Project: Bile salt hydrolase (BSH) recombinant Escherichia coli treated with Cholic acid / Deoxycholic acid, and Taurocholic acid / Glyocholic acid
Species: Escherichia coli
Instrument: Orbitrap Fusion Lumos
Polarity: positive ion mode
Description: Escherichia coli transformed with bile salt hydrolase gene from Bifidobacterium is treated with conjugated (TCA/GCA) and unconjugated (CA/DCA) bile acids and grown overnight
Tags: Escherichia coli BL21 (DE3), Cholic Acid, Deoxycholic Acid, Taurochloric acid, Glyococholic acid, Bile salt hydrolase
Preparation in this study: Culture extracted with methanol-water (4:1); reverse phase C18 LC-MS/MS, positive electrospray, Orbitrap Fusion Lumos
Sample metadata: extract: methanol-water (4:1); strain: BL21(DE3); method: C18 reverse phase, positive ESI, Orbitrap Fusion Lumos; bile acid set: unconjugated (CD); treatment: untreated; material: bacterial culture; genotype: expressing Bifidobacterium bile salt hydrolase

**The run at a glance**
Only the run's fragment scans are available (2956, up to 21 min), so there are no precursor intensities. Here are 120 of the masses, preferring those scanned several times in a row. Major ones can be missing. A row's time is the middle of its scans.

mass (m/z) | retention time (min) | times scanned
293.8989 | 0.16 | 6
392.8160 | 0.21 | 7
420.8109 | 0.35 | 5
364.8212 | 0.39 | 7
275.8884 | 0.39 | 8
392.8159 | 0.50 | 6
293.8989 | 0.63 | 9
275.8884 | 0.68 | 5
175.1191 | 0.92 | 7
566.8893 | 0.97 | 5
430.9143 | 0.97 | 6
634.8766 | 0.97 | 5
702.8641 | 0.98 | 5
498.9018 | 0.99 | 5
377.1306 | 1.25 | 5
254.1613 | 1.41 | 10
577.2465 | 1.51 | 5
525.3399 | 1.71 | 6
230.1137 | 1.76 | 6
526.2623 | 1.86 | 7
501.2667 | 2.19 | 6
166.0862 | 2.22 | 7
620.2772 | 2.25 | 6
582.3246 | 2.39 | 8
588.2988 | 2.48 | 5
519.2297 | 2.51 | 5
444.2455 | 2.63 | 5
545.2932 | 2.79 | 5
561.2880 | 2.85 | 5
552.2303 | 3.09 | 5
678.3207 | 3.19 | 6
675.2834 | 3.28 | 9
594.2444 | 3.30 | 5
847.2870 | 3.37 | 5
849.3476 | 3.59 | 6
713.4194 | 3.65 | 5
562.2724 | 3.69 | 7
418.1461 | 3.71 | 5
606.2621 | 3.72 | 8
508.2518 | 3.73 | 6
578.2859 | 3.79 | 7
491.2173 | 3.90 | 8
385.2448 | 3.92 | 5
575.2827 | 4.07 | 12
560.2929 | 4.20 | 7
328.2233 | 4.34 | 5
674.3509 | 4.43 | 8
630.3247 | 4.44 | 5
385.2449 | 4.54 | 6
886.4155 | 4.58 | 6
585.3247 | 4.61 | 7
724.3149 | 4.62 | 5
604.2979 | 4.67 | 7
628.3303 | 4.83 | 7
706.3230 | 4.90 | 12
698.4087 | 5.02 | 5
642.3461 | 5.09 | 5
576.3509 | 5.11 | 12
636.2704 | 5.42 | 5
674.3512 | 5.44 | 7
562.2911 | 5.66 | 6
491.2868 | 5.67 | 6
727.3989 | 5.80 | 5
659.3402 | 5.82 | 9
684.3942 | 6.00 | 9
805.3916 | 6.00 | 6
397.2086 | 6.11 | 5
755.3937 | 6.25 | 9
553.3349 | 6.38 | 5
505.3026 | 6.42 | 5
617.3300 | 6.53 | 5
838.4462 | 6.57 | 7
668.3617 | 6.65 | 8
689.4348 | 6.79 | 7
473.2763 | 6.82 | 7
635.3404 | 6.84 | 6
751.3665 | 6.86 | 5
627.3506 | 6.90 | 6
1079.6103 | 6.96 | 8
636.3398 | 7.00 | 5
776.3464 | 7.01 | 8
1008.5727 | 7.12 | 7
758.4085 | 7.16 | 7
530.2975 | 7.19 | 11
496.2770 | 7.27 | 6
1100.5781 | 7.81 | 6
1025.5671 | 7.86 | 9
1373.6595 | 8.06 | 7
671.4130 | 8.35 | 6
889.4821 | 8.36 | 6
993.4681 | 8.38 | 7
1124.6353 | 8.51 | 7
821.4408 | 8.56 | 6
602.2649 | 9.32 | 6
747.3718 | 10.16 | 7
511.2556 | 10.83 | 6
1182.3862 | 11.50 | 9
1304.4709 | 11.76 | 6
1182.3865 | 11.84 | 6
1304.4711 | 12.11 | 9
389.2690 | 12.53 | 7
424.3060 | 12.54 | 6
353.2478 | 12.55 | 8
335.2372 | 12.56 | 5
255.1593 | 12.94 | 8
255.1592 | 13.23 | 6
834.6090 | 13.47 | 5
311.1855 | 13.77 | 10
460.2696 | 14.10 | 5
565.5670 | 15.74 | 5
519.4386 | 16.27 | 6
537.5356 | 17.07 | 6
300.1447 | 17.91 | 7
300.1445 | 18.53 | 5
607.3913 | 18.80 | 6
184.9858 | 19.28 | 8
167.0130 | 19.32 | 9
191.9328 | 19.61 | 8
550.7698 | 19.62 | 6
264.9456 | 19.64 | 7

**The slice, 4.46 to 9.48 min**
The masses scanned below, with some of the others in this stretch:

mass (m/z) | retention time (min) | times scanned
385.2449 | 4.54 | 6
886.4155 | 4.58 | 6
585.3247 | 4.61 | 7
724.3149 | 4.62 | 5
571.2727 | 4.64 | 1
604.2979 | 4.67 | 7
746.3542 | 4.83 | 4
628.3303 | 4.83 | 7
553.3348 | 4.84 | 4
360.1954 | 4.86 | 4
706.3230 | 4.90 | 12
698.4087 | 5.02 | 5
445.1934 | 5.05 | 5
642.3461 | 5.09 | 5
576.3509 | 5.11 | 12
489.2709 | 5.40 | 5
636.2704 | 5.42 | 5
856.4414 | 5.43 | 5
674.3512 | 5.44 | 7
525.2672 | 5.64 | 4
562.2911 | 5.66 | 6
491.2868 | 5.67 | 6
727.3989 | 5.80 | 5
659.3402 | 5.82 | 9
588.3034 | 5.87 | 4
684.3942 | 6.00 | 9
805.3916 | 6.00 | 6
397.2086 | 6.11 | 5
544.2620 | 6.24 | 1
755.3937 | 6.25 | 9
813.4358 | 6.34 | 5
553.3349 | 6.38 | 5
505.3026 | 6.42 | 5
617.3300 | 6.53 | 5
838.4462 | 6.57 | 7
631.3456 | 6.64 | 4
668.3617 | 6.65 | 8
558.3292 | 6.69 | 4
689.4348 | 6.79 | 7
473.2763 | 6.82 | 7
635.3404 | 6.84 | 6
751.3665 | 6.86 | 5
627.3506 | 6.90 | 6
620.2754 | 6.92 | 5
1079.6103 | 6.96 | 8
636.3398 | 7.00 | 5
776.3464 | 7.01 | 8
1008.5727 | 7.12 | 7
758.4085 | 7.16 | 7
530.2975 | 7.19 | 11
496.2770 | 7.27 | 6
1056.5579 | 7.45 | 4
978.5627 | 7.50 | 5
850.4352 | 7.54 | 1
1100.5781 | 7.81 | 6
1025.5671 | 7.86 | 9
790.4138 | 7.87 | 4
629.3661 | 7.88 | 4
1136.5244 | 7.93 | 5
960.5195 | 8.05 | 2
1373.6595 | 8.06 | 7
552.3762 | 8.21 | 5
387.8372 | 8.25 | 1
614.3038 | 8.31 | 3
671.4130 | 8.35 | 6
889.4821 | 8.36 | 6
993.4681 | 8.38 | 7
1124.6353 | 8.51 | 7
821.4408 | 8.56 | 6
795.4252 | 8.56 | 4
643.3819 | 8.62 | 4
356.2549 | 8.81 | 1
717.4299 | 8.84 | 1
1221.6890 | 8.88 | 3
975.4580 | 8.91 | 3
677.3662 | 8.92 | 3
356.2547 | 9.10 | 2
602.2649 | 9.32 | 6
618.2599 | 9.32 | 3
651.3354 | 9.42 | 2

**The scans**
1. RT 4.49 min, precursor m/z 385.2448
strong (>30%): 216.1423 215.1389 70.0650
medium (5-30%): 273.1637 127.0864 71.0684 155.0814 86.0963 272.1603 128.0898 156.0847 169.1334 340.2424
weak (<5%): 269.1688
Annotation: Likely formula C18H32N4O5 ([M+H]+, ion C18H33N4O5+). Estimated probability 1.00.
Peak formulas, by exact mass: 70.0650 C4H8N+; 86.0963 C5H12N+; 127.0864 C6H11N2O+; 155.0814 C7H11N2O2+; 169.1334 C9H17N2O+; 215.1389 C10H19N2O3+; 272.1603 C12H22N3O4+
Chance of each structure for C18H32N4O5 [M+H]+: CC(C)CC(N)C(=O)NCC(=O)N1CCCC1C(=O)NC(C(=O)O)C(C)C (in silico), p=0.06; CCC(C)C(N)C(=O)NCC(=O)N1CCCC1C(=O)NC(C(=O)O)C(C)C (in silico), p=0.04; other, p=0.90

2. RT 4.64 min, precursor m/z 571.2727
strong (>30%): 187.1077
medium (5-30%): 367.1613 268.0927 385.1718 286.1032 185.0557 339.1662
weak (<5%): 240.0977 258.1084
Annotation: Likely formula C24H38N6O10 ([M+H]+, ion C24H39N6O10+). Estimated probability 0.83.
Peak formulas, by exact mass: 185.0557 C7H9N2O4+; 187.1077 C8H15N2O3+; 240.0977 C10H14N3O4+; 258.1084 C10H16N3O5+; 268.0927 C11H14N3O5+; 286.1032 C11H16N3O6+; 339.1662 C15H23N4O5+; 367.1613 C16H23N4O6+; 385.1718 C16H25N4O7+

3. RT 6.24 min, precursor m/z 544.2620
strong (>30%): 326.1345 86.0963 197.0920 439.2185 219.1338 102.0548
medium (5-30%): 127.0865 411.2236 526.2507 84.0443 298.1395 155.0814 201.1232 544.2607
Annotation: Best ion formula, uncertain: C23H38N5O10+. Estimated probability 0.77.
Peak formulas, by exact mass: 84.0443 C4H6NO+; 86.0963 C5H12N+; 102.0548 C4H8NO2+; 127.0865 C6H11N2O+; 155.0814 C7H11N2O2+; 197.0920 C9H13N2O3+; 201.1232 C9H17N2O3+; 219.1338 C9H19N2O4+; 298.1395 C13H20N3O5+; 326.1345 C14H20N3O6+; 411.2236 C19H31N4O6+; 439.2185 C20H31N4O7+; 526.2507 C23H36N5O9+ (loss of H2O); 544.2607 C23H38N5O10+ precursor

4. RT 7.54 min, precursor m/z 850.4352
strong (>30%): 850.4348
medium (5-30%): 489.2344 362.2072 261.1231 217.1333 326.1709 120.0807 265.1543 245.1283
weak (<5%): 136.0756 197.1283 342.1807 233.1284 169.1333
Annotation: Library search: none. No formula scored well. Low-mass fragments fit 169.1333 C9H17N2O+, 136.0756 C8H10NO+, 120.0807 C8H10N+.

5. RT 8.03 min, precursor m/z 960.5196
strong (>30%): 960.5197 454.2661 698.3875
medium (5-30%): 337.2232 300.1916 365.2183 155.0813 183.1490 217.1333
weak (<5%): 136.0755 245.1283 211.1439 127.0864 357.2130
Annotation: Likely formula C49H69N9O11 ([M+H]+, ion C49H70N9O11+). Estimated probability 0.93.
Peak formulas, by exact mass: 127.0864 C6H11N2O+; 136.0755 C8H10NO+; 155.0813 C7H11N2O2+; 183.1490 C10H19N2O+; 211.1439 C11H19N2O2+; 217.1333 C13H17N2O+; 245.1283 C14H17N2O2+; 300.1916 C14H26N3O4+; 337.2232 C17H29N4O3+; 357.2130 C16H29N4O5+; 960.5197 C49H70N9O11+ precursor

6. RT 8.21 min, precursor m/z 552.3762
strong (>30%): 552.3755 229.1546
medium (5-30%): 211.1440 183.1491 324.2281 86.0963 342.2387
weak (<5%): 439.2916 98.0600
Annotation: Likely formula C28H49N5O6 ([M+H]+, ion C28H50N5O6+). Estimated probability 1.00.
Peak formulas, by exact mass: 86.0963 C5H12N+; 98.0600 C5H8NO+; 183.1491 C10H19N2O+; 211.1440 C11H19N2O2+; 229.1546 C11H21N2O3+; 324.2281 C17H30N3O3+; 342.2387 C17H32N3O4+; 439.2916 C22H39N4O5+; 552.3755 C28H50N5O6+ precursor
Chance of each structure for C28H49N5O6 [M+H]+: CC(C)CC(N)C(=O)N1CCCC1C(=O)NC(CC(C)C)C(=O)N1CCCC1C(=O)NC(CC(C)C)C(=O)O, p=0.33; CCC(C)C(N)C(=O)N1CCCC1C(=O)NC(C(=O)N1CCCC1C(=O)NC(C(=O)O)C(C)CC)C(C)CC (in silico), p=0.10; other, p=0.57

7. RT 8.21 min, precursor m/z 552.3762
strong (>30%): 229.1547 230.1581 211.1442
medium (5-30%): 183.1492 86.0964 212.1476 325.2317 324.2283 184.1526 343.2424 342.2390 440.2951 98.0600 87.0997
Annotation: Likely formula C28H49N5O6 ([M+H]+, ion C28H50N5O6+). Estimated probability 0.98.
Peak formulas, by exact mass: 86.0964 C5H12N+; 98.0600 C5H8NO+; 183.1492 C10H19N2O+; 211.1442 C11H19N2O2+; 229.1547 C11H21N2O3+; 324.2283 C17H30N3O3+; 342.2390 C17H32N3O4+
Chance of each structure for C28H49N5O6 [M+H]+: CCC(C)C(N)C(=O)N1CCCC1C(=O)NC(C(=O)N1CCCC1C(=O)NC(C(=O)O)C(C)CC)C(C)CC (in silico), p=0.13; CC(C)CC(N)C(=O)N1CCCC1C(=O)NC(CC(C)C)C(=O)N1CCCC1C(=O)NC(CC(C)C)C(=O)O, p=0.05; other, p=0.82

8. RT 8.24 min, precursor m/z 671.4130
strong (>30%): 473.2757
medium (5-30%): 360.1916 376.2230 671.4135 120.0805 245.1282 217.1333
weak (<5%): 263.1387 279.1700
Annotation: Likely formula C35H54N6O7 ([M+H]+, ion C35H55N6O7+). Estimated probability 1.00.
Peak formulas, by exact mass: 120.0805 C8H10N+; 217.1333 C13H17N2O+; 245.1282 C14H17N2O2+; 263.1387 C14H19N2O3+; 279.1700 C15H23N2O3+; 360.1916 C19H26N3O4+; 376.2230 C20H30N3O4+; 473.2757 C25H37N4O5+; 671.4135 C35H55N6O7+ precursor
Chance of each structure for C35H54N6O7 [M+H]+: CC(C)CC(NC(=O)C(Cc1ccccc1)NC(=O)C1CCCN1C(=O)C1CCCN1C(=O)C(NC(=O)C(N)C(C)C)C(C)C)C(=O)O, p=0.47; CCC(C)C(NC(=O)C(Cc1ccccc1)NC(=O)C1CCCN1C(=O)C1CCCN1C(=O)C(NC(=O)C(N)C(C)C)C(C)C)C(=O)O (in silico), p=0.03; other, p=0.50

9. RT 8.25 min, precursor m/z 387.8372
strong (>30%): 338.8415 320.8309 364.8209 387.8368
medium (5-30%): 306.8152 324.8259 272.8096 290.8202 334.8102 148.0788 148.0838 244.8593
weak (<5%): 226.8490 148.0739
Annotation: Likely inorganic or metal-containing ion. Estimated probability 0.80.

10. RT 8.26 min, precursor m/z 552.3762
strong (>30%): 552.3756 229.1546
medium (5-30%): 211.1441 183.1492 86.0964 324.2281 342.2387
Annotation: Likely formula C28H49N5O6 ([M+H]+, ion C28H50N5O6+). Estimated probability 1.00.
Peak formulas, by exact mass: 86.0964 C5H12N+; 183.1492 C10H19N2O+; 211.1441 C11H19N2O2+; 229.1546 C11H21N2O3+; 324.2281 C17H30N3O3+; 342.2387 C17H32N3O4+; 552.3756 C28H50N5O6+ precursor
Chance of each structure for C28H49N5O6 [M+H]+: CC(C)CC(N)C(=O)N1CCCC1C(=O)NC(CC(C)C)C(=O)N1CCCC1C(=O)NC(CC(C)C)C(=O)O, p=0.33; CCC(C)C(N)C(=O)N1CCCC1C(=O)NC(C(=O)N1CCCC1C(=O)NC(C(=O)O)C(C)CC)C(C)CC (in silico), p=0.10; other, p=0.57

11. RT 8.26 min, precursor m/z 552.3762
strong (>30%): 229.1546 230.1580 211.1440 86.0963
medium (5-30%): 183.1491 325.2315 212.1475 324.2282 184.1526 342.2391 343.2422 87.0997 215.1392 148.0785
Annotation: Likely formula C28H49N5O6 ([M+H]+, ion C28H50N5O6+). Estimated probability 0.98.
Peak formulas, by exact mass: 86.0963 C5H12N+; 183.1491 C10H19N2O+; 211.1440 C11H19N2O2+; 215.1392 C10H19N2O3+; 229.1546 C11H21N2O3+; 324.2282 C17H30N3O3+; 342.2391 C17H32N3O4+
Chance of each structure for C28H49N5O6 [M+H]+: CCC(C)C(N)C(=O)N1CCCC1C(=O)NC(C(=O)N1CCCC1C(=O)NC(C(=O)O)C(C)CC)C(C)CC (in silico), p=0.13; CC(C)CC(N)C(=O)N1CCCC1C(=O)NC(CC(C)C)C(=O)N1CCCC1C(=O)NC(CC(C)C)C(=O)O, p=0.05; other, p=0.82

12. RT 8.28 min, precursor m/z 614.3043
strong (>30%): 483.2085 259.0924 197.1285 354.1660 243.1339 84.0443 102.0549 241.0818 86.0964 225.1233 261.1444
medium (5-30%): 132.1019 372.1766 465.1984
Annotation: Likely formula C27H43N5O11 ([M+H]+, ion C27H44N5O11+). Estimated probability 0.94.
Peak formulas, by exact mass: 84.0443 C4H6NO+; 86.0964 C5H12N+; 102.0549 C4H8NO2+; 132.1019 C6H14NO2+; 197.1285 C10H17N2O2+; 225.1233 C11H17N2O3+; 241.0818 C10H13N2O5+; 243.1339 C11H19N2O4+; 259.0924 C10H15N2O6+; 261.1444 C11H21N2O5+; 354.1660 C16H24N3O6+; 372.1766 C16H26N3O7+; 465.1984 C21H29N4O8+; 483.2085 C21H31N4O9+
Chance of each structure for C27H43N5O11 [M+H]+: CC(C)CC(NC(=O)C(CCC(=O)O)NC(=O)C(CCC(=O)O)NC(=O)C(CC(C)C)NC(=O)C1CCC(=O)N1)C(=O)O (in silico), p=0.11; CCC(C)C(NC(=O)C(CCC(=O)O)NC(=O)C(CCC(=O)O)NC(=O)C(NC(=O)C1CCC(=O)N1)C(C)CC)C(=O)O (in silico), p=0.05; other, p=0.84

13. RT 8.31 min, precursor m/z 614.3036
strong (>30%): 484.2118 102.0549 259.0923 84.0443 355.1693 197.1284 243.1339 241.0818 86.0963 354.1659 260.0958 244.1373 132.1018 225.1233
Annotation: Likely formula C27H43N5O11 ([M+H]+, ion C27H44N5O11+). Estimated probability 0.85.
Peak formulas, by exact mass: 84.0443 C4H6NO+; 86.0963 C5H12N+; 102.0549 C4H8NO2+; 132.1018 C6H14NO2+; 197.1284 C10H17N2O2+; 225.1233 C11H17N2O3+; 241.0818 C10H13N2O5+; 243.1339 C11H19N2O4+; 259.0923 C10H15N2O6+; 354.1659 C16H24N3O6+

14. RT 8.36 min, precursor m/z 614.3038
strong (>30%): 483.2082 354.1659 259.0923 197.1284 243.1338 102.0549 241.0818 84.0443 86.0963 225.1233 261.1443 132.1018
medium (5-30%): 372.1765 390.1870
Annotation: Likely formula C27H43N5O11 ([M+H]+, ion C27H44N5O11+). Estimated probability 0.94.
Peak formulas, by exact mass: 84.0443 C4H6NO+; 86.0963 C5H12N+; 102.0549 C4H8NO2+; 132.1018 C6H14NO2+; 197.1284 C10H17N2O2+; 225.1233 C11H17N2O3+; 241.0818 C10H13N2O5+; 243.1338 C11H19N2O4+; 259.0923 C10H15N2O6+; 261.1443 C11H21N2O5+; 354.1659 C16H24N3O6+; 372.1765 C16H26N3O7+; 390.1870 C16H28N3O8+; 483.2082 C21H31N4O9+
Chance of each structure for C27H43N5O11 [M+H]+: CC(C)CC(NC(=O)C(CCC(=O)O)NC(=O)C(CCC(=O)O)NC(=O)C(CC(C)C)NC(=O)C1CCC(=O)N1)C(=O)O (in silico), p=0.11; CCC(C)C(NC(=O)C(CCC(=O)O)NC(=O)C(CCC(=O)O)NC(=O)C(NC(=O)C1CCC(=O)N1)C(C)CC)C(=O)O (in silico), p=0.05; other, p=0.84

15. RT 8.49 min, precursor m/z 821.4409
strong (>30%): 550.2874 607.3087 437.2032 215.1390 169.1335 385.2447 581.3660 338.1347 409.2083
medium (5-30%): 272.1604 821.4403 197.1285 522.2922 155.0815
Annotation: Likely formula C38H60N8O12 ([M+H]+, ion C38H61N8O12+). Estimated probability 0.92.
Peak formulas, by exact mass: 155.0815 C7H11N2O2+; 169.1335 C9H17N2O+; 197.1285 C10H17N2O2+; 215.1390 C10H19N2O3+; 272.1604 C12H22N3O4+; 522.2922 C25H40N5O7+; 550.2874 C26H40N5O8+; 581.3660 C28H49N6O7+; 607.3087 C28H43N6O9+; 821.4403 C38H61N8O12+ precursor
Chance of each structure for C38H60N8O12 [M+H]+: CC(C)CC(NC(=O)C(NC(=O)C1CCCN1C(=O)C(CCC(=O)O)NC(=O)C1CCC(=O)N1)C(C)C)C(=O)NCC(=O)N1CCCC1C(=O)NC(C(=O)O)C(C)C (in silico), p=0.17; other, p=0.83

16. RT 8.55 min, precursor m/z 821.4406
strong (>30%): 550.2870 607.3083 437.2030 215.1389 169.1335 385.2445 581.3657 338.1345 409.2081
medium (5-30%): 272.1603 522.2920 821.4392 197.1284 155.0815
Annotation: Likely formula C38H60N8O12 ([M+H]+, ion C38H61N8O12+). Estimated probability 0.92.
Peak formulas, by exact mass: 155.0815 C7H11N2O2+; 169.1335 C9H17N2O+; 197.1284 C10H17N2O2+; 215.1389 C10H19N2O3+; 272.1603 C12H22N3O4+; 338.1345 C15H20N3O6+; 522.2920 C25H40N5O7+; 550.2870 C26H40N5O8+; 581.3657 C28H49N6O7+; 607.3083 C28H43N6O9+; 821.4392 C38H61N8O12+ precursor
Chance of each structure for C38H60N8O12 [M+H]+: CC(C)CC(NC(=O)C(NC(=O)C1CCCN1C(=O)C(CCC(=O)O)NC(=O)C1CCC(=O)N1)C(C)C)C(=O)NCC(=O)N1CCCC1C(=O)NC(C(=O)O)C(C)C (in silico), p=0.17; other, p=0.83

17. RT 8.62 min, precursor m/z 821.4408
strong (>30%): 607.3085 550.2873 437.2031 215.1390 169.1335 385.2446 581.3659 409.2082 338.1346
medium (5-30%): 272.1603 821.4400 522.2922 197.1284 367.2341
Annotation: Likely formula C38H60N8O12 ([M+H]+, ion C38H61N8O12+). Estimated probability 0.91.
Peak formulas, by exact mass: 169.1335 C9H17N2O+; 197.1284 C10H17N2O2+; 215.1390 C10H19N2O3+; 272.1603 C12H22N3O4+; 522.2922 C25H40N5O7+; 550.2873 C26H40N5O8+; 581.3659 C28H49N6O7+; 607.3085 C28H43N6O9+; 821.4400 C38H61N8O12+ precursor
Chance of each structure for C38H60N8O12 [M+H]+: CC(C)CC(NC(=O)C(NC(=O)C1CCCN1C(=O)C(CCC(=O)O)NC(=O)C1CCC(=O)N1)C(C)C)C(=O)NCC(=O)N1CCCC1C(=O)NC(C(=O)O)C(C)C (in silico), p=0.20; other, p=0.80

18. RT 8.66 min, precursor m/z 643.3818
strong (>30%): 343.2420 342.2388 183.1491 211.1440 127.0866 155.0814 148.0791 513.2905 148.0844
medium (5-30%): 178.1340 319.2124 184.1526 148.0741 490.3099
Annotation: Likely formula C33H50N6O7 ([M+H]+, ion C33H51N6O7+). Estimated probability 0.93.
Peak formulas, by exact mass: 127.0866 C6H11N2O+; 155.0814 C7H11N2O2+; 178.1340 C10H16N3+; 183.1491 C10H19N2O+; 211.1440 C11H19N2O2+; 319.2124 C17H27N4O2+; 342.2388 C17H32N3O4+; 343.2420 C26H31+; 490.3099 C21H42N6O7+•
Chance of each structure for C33H50N6O7 [M+H]+: CCC(C)C(NC(=O)C1CCCN1C(=O)C(Cc1ccccc1)NC(=O)C1CCCN1C(=O)CN)C(=O)NC(CC(C)C)C(=O)O, p=0.14; CCC(C)C(NC(=O)C(NC(=O)C1CCCN1C(=O)C(Cc1ccccc1)NC(=O)C1CCCN1C(=O)CN)C(C)CC)C(=O)O, p=0.08; CC(C)CC(NC(=O)C(CC(C)C)NC(=O)C1CCCN1C(=O)C(Cc1ccccc1)NC(=O)C1CCCN1C(=O)CN)C(=O)O (in silico), p=0.03; other, p=0.75

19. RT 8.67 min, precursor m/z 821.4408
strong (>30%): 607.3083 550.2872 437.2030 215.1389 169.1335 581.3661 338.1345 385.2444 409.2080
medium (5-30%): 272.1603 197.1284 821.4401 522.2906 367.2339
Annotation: Likely formula C38H60N8O12 ([M+H]+, ion C38H61N8O12+). Estimated probability 0.90.
Peak formulas, by exact mass: 169.1335 C9H17N2O+; 197.1284 C10H17N2O2+; 215.1389 C10H19N2O3+; 272.1603 C12H22N3O4+; 338.1345 C15H20N3O6+; 550.2872 C26H40N5O8+; 607.3083 C28H43N6O9+; 821.4401 C38H61N8O12+ precursor
Chance of each structure for C38H60N8O12 [M+H]+: CC(C)CC(NC(=O)C(NC(=O)C1CCCN1C(=O)C(CCC(=O)O)NC(=O)C1CCC(=O)N1)C(C)C)C(=O)NCC(=O)N1CCCC1C(=O)NC(C(=O)O)C(C)C (in silico), p=0.17; other, p=0.83

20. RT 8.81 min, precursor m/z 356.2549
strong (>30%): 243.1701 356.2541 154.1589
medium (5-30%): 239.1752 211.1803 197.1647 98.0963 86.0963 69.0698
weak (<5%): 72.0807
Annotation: Likely formula C18H33N3O4 ([M+H]+, ion C18H34N3O4+). Estimated probability 0.80. Likely class: Carboxylic acids and derivatives.
Peak formulas, by exact mass: 69.0698 C5H9+; 72.0807 C4H10N+; 86.0963 C5H12N+; 98.0963 C6H12N+; 154.1589 C10H20N+; 197.1647 C11H21N2O+; 211.1803 C12H23N2O+; 239.1752 C13H23N2O2+; 243.1701 C12H23N2O3+; 356.2541 C18H34N3O4+ precursor

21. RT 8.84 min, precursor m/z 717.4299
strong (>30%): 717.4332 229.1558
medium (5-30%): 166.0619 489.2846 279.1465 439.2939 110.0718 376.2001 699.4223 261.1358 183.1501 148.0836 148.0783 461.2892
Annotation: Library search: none. No formula scored well.

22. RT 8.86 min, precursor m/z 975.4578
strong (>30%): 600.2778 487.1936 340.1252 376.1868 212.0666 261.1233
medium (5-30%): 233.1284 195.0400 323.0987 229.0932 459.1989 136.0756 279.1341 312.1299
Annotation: Best ion formula, uncertain: C47H63N10O13+. Estimated probability 0.60.
Peak formulas, by exact mass: 136.0756 C8H10NO+; 195.0400 C8H7N2O4+; 212.0666 C8H10N3O4+; 229.0932 C8H13N4O4+; 233.1284 C13H17N2O2+; 261.1233 C14H17N2O3+; 312.1299 C12H18N5O5+; 600.2778 C28H38N7O8+

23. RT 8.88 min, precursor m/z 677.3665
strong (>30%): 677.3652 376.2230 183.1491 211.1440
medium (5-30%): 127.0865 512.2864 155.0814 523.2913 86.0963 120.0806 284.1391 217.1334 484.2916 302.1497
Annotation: Likely formula C36H48N6O7 ([M+H]+, ion C36H49N6O7+). Estimated probability 0.98. Likely class: Polypeptides.
Peak formulas, by exact mass: 86.0963 C5H12N+; 120.0806 C8H10N+; 127.0865 C6H11N2O+; 155.0814 C7H11N2O2+; 183.1491 C10H19N2O+; 211.1440 C11H19N2O2+; 217.1334 C13H17N2O+; 284.1391 C16H18N3O2+; 302.1497 C16H20N3O3+; 376.2230 C20H30N3O4+; 484.2916 C26H38N5O4+; 512.2864 C27H38N5O5+; 523.2913 C29H39N4O5+; 677.3652 C36H49N6O7+ precursor

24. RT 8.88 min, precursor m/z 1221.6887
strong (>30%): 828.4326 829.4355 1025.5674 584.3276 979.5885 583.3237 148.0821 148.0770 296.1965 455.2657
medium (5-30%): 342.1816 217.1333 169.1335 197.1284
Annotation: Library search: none. No formula scored well. Low-mass fragments fit 169.1335 C9H17N2O+.

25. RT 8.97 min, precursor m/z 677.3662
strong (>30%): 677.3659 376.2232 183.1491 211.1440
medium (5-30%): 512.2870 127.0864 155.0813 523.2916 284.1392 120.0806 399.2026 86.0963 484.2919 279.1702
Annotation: Likely formula C36H48N6O7 ([M+H]+, ion C36H49N6O7+). Estimated probability 0.98. Likely class: Polypeptides.
Peak formulas, by exact mass: 86.0963 C5H12N+; 120.0806 C8H10N+; 127.0864 C6H11N2O+; 155.0813 C7H11N2O2+; 183.1491 C10H19N2O+; 211.1440 C11H19N2O2+; 279.1702 C15H23N2O3+; 284.1392 C16H18N3O2+; 376.2232 C20H30N3O4+; 399.2026 C21H27N4O4+; 484.2919 C26H38N5O4+; 512.2870 C27H38N5O5+; 523.2916 C29H39N4O5+; 677.3659 C36H49N6O7+ precursor

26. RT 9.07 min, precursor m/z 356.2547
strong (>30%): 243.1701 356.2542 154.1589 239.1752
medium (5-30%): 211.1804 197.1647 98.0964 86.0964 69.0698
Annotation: Likely formula C18H33N3O4 ([M+H]+, ion C18H34N3O4+). Estimated probability 0.80.
Peak formulas, by exact mass: 69.0698 C5H9+; 86.0964 C5H12N+; 98.0964 C6H12N+; 154.1589 C10H20N+; 197.1647 C11H21N2O+; 211.1804 C12H23N2O+; 239.1752 C13H23N2O2+; 243.1701 C12H23N2O3+; 356.2542 C18H34N3O4+ precursor

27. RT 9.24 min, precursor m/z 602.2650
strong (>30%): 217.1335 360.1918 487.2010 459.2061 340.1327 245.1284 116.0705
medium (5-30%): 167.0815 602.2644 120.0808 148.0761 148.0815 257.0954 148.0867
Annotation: Likely formula C29H39N5O7S ([M+H]+, ion C29H40N5O7S+). Estimated probability 0.97.
Peak formulas, by exact mass: 116.0705 C5H10NO2+; 120.0808 C8H10N+; 167.0815 C8H11N2O2+; 217.1335 C13H17N2O+; 245.1284 C14H17N2O2+; 340.1327 C15H22N3O4S+; 459.2061 C23H31N4O4S+; 487.2010 C24H31N4O5S+; 602.2644 C29H40N5O7S+ precursor
Chance of each structure for C29H39N5O7S [M+H]+: CSCCC(NC(=O)C1CCC(=O)N1)C(=O)N1CCCC1C(=O)NC(Cc1ccccc1)C(=O)N1CCCC1C(=O)O (in silico), p=0.22; other, p=0.78

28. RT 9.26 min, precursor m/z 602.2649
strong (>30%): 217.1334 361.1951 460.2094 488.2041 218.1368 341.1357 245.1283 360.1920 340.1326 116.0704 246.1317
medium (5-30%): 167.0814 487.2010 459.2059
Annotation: Likely formula C29H39N5O7S ([M+H]+, ion C29H40N5O7S+). Estimated probability 0.97.
Peak formulas, by exact mass: 116.0704 C5H10NO2+; 167.0814 C8H11N2O2+; 217.1334 C13H17N2O+; 245.1283 C14H17N2O2+; 246.1317 C15H20NS+; 340.1326 C15H22N3O4S+; 360.1920 C19H26N3O4+; 459.2059 C23H31N4O4S+; 487.2010 C24H31N4O5S+; 488.2041 C27H28N4O5+•
Chance of each structure for C29H39N5O7S [M+H]+: CSCCC(NC(=O)C1CCC(=O)N1)C(=O)N1CCCC1C(=O)NC(Cc1ccccc1)C(=O)N1CCCC1C(=O)O (in silico), p=0.16; other, p=0.84

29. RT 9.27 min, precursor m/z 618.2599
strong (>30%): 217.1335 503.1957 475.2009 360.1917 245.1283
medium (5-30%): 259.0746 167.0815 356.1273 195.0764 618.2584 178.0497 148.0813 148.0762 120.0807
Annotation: Likely formula C29H39N5O8S ([M+H]+, ion C29H40N5O8S+). Estimated probability 0.93.
Peak formulas, by exact mass: 120.0807 C8H10N+; 167.0815 C8H11N2O2+; 178.0497 C9H8NO3+; 195.0764 C9H11N2O3+; 217.1335 C13H17N2O+; 245.1283 C14H17N2O2+; 356.1273 C15H22N3O5S+; 475.2009 C23H31N4O5S+; 503.1957 C24H31N4O6S+; 618.2584 C29H40N5O8S+ precursor
Chance of each structure for C29H39N5O8S [M+H]+: CS(=O)CCC(NC(=O)C1CCC(=O)N1)C(=O)N1CCCC1C(=O)NC(Cc1ccccc1)C(=O)N1CCCC1C(=O)O (in silico), p=0.12; other, p=0.88

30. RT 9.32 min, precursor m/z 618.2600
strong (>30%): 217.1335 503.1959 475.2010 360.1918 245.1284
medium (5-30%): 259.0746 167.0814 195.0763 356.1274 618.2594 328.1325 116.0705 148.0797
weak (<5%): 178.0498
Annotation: Likely formula C29H39N5O8S ([M+H]+, ion C29H40N5O8S+). Estimated probability 0.94.
Peak formulas, by exact mass: 116.0705 C5H10NO2+; 167.0814 C8H11N2O2+; 178.0498 C9H8NO3+; 195.0763 C9H11N2O3+; 217.1335 C13H17N2O+; 245.1284 C14H17N2O2+; 356.1274 C15H22N3O5S+; 475.2010 C23H31N4O5S+; 503.1959 C24H31N4O6S+; 618.2594 C29H40N5O8S+ precursor
Chance of each structure for C29H39N5O8S [M+H]+: CS(=O)CCC(NC(=O)C1CCC(=O)N1)C(=O)N1CCCC1C(=O)NC(Cc1ccccc1)C(=O)N1CCCC1C(=O)O (in silico), p=0.12; other, p=0.88

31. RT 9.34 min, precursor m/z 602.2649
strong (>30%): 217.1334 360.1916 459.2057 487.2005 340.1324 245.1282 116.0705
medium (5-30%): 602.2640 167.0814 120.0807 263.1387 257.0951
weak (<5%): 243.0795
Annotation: Likely formula C29H39N5O7S ([M+H]+, ion C29H40N5O7S+). Estimated probability 0.99.
Peak formulas, by exact mass: 116.0705 C5H10NO2+; 120.0807 C8H10N+; 167.0814 C8H11N2O2+; 217.1334 C13H17N2O+; 245.1282 C14H17N2O2+; 263.1387 C14H19N2O3+; 340.1324 C15H22N3O4S+; 459.2057 C23H31N4O4S+; 487.2005 C24H31N4O5S+; 602.2640 C29H40N5O7S+ precursor
Chance of each structure for C29H39N5O7S [M+H]+: CSCCC(NC(=O)C1CCC(=O)N1)C(=O)N1CCCC1C(=O)NC(Cc1ccccc1)C(=O)N1CCCC1C(=O)O (in silico), p=0.22; other, p=0.78

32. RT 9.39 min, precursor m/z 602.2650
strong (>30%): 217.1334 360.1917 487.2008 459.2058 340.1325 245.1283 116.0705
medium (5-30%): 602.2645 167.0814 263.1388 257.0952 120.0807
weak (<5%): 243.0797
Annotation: Likely formula C29H39N5O7S ([M+H]+, ion C29H40N5O7S+). Estimated probability 0.99.
Peak formulas, by exact mass: 116.0705 C5H10NO2+; 120.0807 C8H10N+; 167.0814 C8H11N2O2+; 217.1334 C13H17N2O+; 245.1283 C14H17N2O2+; 263.1388 C14H19N2O3+; 340.1325 C15H22N3O4S+; 459.2058 C23H31N4O4S+; 487.2008 C24H31N4O5S+; 602.2645 C29H40N5O7S+ precursor
Chance of each structure for C29H39N5O7S [M+H]+: CSCCC(NC(=O)C1CCC(=O)N1)C(=O)N1CCCC1C(=O)NC(Cc1ccccc1)C(=O)N1CCCC1C(=O)O (in silico), p=0.22; other, p=0.78

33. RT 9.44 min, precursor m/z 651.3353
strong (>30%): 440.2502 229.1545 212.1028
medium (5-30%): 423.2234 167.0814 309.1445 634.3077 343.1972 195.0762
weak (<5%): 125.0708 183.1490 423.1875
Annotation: Likely formula C30H46N6O10 ([M+H]+, ion C30H47N6O10+). Estimated probability 0.97.
Peak formulas, by exact mass: 125.0708 C6H9N2O+; 167.0814 C8H11N2O2+; 183.1490 C10H19N2O+; 195.0762 C9H11N2O3+; 212.1028 C9H14N3O3+; 229.1545 C11H21N2O3+; 309.1445 C15H21N2O5+; 343.1972 C15H27N4O5+; 423.1875 C19H27N4O7+; 423.2234 C20H31N4O6+; 440.2502 C20H34N5O6+; 634.3077 C30H44N5O10+ (loss of NH3)

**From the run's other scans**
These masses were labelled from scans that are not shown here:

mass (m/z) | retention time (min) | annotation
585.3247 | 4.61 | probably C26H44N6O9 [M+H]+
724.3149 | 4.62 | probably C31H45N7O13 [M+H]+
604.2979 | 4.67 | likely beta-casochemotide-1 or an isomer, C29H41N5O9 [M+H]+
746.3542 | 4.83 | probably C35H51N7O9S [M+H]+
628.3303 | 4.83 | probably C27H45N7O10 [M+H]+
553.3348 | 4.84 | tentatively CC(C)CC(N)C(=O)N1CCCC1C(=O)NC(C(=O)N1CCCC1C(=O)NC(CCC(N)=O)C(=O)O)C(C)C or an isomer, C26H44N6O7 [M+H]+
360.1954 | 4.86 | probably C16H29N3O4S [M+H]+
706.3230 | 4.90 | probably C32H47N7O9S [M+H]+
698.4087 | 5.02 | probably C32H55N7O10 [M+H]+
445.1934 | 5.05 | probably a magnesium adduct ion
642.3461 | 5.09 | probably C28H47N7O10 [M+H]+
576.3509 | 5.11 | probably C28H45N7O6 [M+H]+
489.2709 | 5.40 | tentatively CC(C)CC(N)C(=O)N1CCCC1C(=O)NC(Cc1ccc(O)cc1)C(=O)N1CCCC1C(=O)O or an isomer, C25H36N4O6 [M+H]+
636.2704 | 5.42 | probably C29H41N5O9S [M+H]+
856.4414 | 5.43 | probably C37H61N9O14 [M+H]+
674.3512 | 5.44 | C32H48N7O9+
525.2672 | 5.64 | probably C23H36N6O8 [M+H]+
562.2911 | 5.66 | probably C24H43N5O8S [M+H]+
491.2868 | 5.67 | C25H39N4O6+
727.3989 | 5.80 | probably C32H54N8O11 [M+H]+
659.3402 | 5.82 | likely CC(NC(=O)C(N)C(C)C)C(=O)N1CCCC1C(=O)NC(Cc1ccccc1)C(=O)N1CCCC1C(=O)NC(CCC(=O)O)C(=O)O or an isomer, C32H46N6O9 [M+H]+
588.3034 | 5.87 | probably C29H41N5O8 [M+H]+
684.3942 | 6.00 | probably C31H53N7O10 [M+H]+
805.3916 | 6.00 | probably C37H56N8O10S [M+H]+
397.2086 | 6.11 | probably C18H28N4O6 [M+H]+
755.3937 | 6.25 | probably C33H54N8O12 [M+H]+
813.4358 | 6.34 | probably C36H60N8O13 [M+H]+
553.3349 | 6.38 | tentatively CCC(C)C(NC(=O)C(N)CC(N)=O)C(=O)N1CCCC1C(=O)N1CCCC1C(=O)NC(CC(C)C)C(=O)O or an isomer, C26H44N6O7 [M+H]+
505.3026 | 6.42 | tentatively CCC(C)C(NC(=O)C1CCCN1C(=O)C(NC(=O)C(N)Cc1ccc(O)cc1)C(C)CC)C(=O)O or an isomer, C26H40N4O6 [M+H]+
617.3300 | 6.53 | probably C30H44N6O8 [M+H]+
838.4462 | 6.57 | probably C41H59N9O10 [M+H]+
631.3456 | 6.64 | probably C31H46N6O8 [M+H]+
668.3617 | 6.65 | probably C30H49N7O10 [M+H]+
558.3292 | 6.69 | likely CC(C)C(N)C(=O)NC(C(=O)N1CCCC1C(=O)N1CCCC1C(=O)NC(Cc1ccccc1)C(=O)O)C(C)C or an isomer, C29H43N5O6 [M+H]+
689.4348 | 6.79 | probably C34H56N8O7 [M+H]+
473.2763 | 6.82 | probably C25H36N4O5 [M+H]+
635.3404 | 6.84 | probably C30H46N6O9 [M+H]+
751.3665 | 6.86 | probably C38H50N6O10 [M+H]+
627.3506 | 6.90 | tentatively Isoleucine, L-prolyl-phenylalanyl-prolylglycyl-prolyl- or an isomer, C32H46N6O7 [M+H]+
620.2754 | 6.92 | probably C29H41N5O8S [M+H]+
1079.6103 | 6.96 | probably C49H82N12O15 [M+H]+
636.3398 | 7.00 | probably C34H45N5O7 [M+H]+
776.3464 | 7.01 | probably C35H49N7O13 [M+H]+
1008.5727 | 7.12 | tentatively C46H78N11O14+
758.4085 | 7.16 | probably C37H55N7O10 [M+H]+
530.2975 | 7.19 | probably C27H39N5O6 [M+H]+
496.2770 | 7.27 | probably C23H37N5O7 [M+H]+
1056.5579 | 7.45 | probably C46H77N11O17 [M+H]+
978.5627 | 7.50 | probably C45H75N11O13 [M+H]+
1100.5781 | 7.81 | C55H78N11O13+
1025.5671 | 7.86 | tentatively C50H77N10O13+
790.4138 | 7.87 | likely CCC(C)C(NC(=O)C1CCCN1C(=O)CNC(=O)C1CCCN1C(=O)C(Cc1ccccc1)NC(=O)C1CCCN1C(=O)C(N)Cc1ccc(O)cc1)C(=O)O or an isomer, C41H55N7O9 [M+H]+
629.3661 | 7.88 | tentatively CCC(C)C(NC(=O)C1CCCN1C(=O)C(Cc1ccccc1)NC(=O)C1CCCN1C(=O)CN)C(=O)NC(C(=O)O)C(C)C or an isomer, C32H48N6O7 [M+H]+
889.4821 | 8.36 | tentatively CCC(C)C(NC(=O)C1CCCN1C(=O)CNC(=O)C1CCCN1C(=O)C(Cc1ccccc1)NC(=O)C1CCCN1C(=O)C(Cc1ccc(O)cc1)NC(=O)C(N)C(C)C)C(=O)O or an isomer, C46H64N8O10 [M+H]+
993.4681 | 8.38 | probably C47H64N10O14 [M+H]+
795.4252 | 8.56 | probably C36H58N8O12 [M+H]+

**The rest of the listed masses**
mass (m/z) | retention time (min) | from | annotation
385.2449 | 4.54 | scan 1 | probably C18H32N4O5 [M+H]+
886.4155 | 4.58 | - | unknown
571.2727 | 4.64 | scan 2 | probably C24H38N6O10 [M+H]+
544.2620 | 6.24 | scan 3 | tentatively C23H38N5O10+
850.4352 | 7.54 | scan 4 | unknown
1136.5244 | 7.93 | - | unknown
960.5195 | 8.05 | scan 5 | probably C49H69N9O11 [M+H]+
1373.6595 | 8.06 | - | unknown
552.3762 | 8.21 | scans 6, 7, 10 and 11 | probably C28H49N5O6 [M+H]+
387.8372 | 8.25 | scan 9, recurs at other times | probably an inorganic or metal-containing ion (perhaps background, or a peak's tail)
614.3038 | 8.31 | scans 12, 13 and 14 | probably C27H43N5O11 [M+H]+
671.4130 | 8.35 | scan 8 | probably C35H54N6O7 [M+H]+
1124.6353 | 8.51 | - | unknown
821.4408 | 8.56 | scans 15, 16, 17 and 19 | probably C38H60N8O12 [M+H]+
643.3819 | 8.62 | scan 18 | probably C33H50N6O7 [M+H]+
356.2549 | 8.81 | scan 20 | probably C18H33N3O4 [M+H]+
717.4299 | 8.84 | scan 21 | unknown
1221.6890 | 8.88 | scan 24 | unknown
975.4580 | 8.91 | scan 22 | tentatively C47H63N10O13+
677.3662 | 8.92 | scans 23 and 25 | probably C36H48N6O7 [M+H]+
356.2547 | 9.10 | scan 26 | probably C18H33N3O4 [M+H]+
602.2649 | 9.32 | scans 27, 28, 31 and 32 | probably C29H39N5O7S [M+H]+
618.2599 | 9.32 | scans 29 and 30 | probably C29H39N5O8S [M+H]+
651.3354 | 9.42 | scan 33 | probably C30H46N6O10 [M+H]+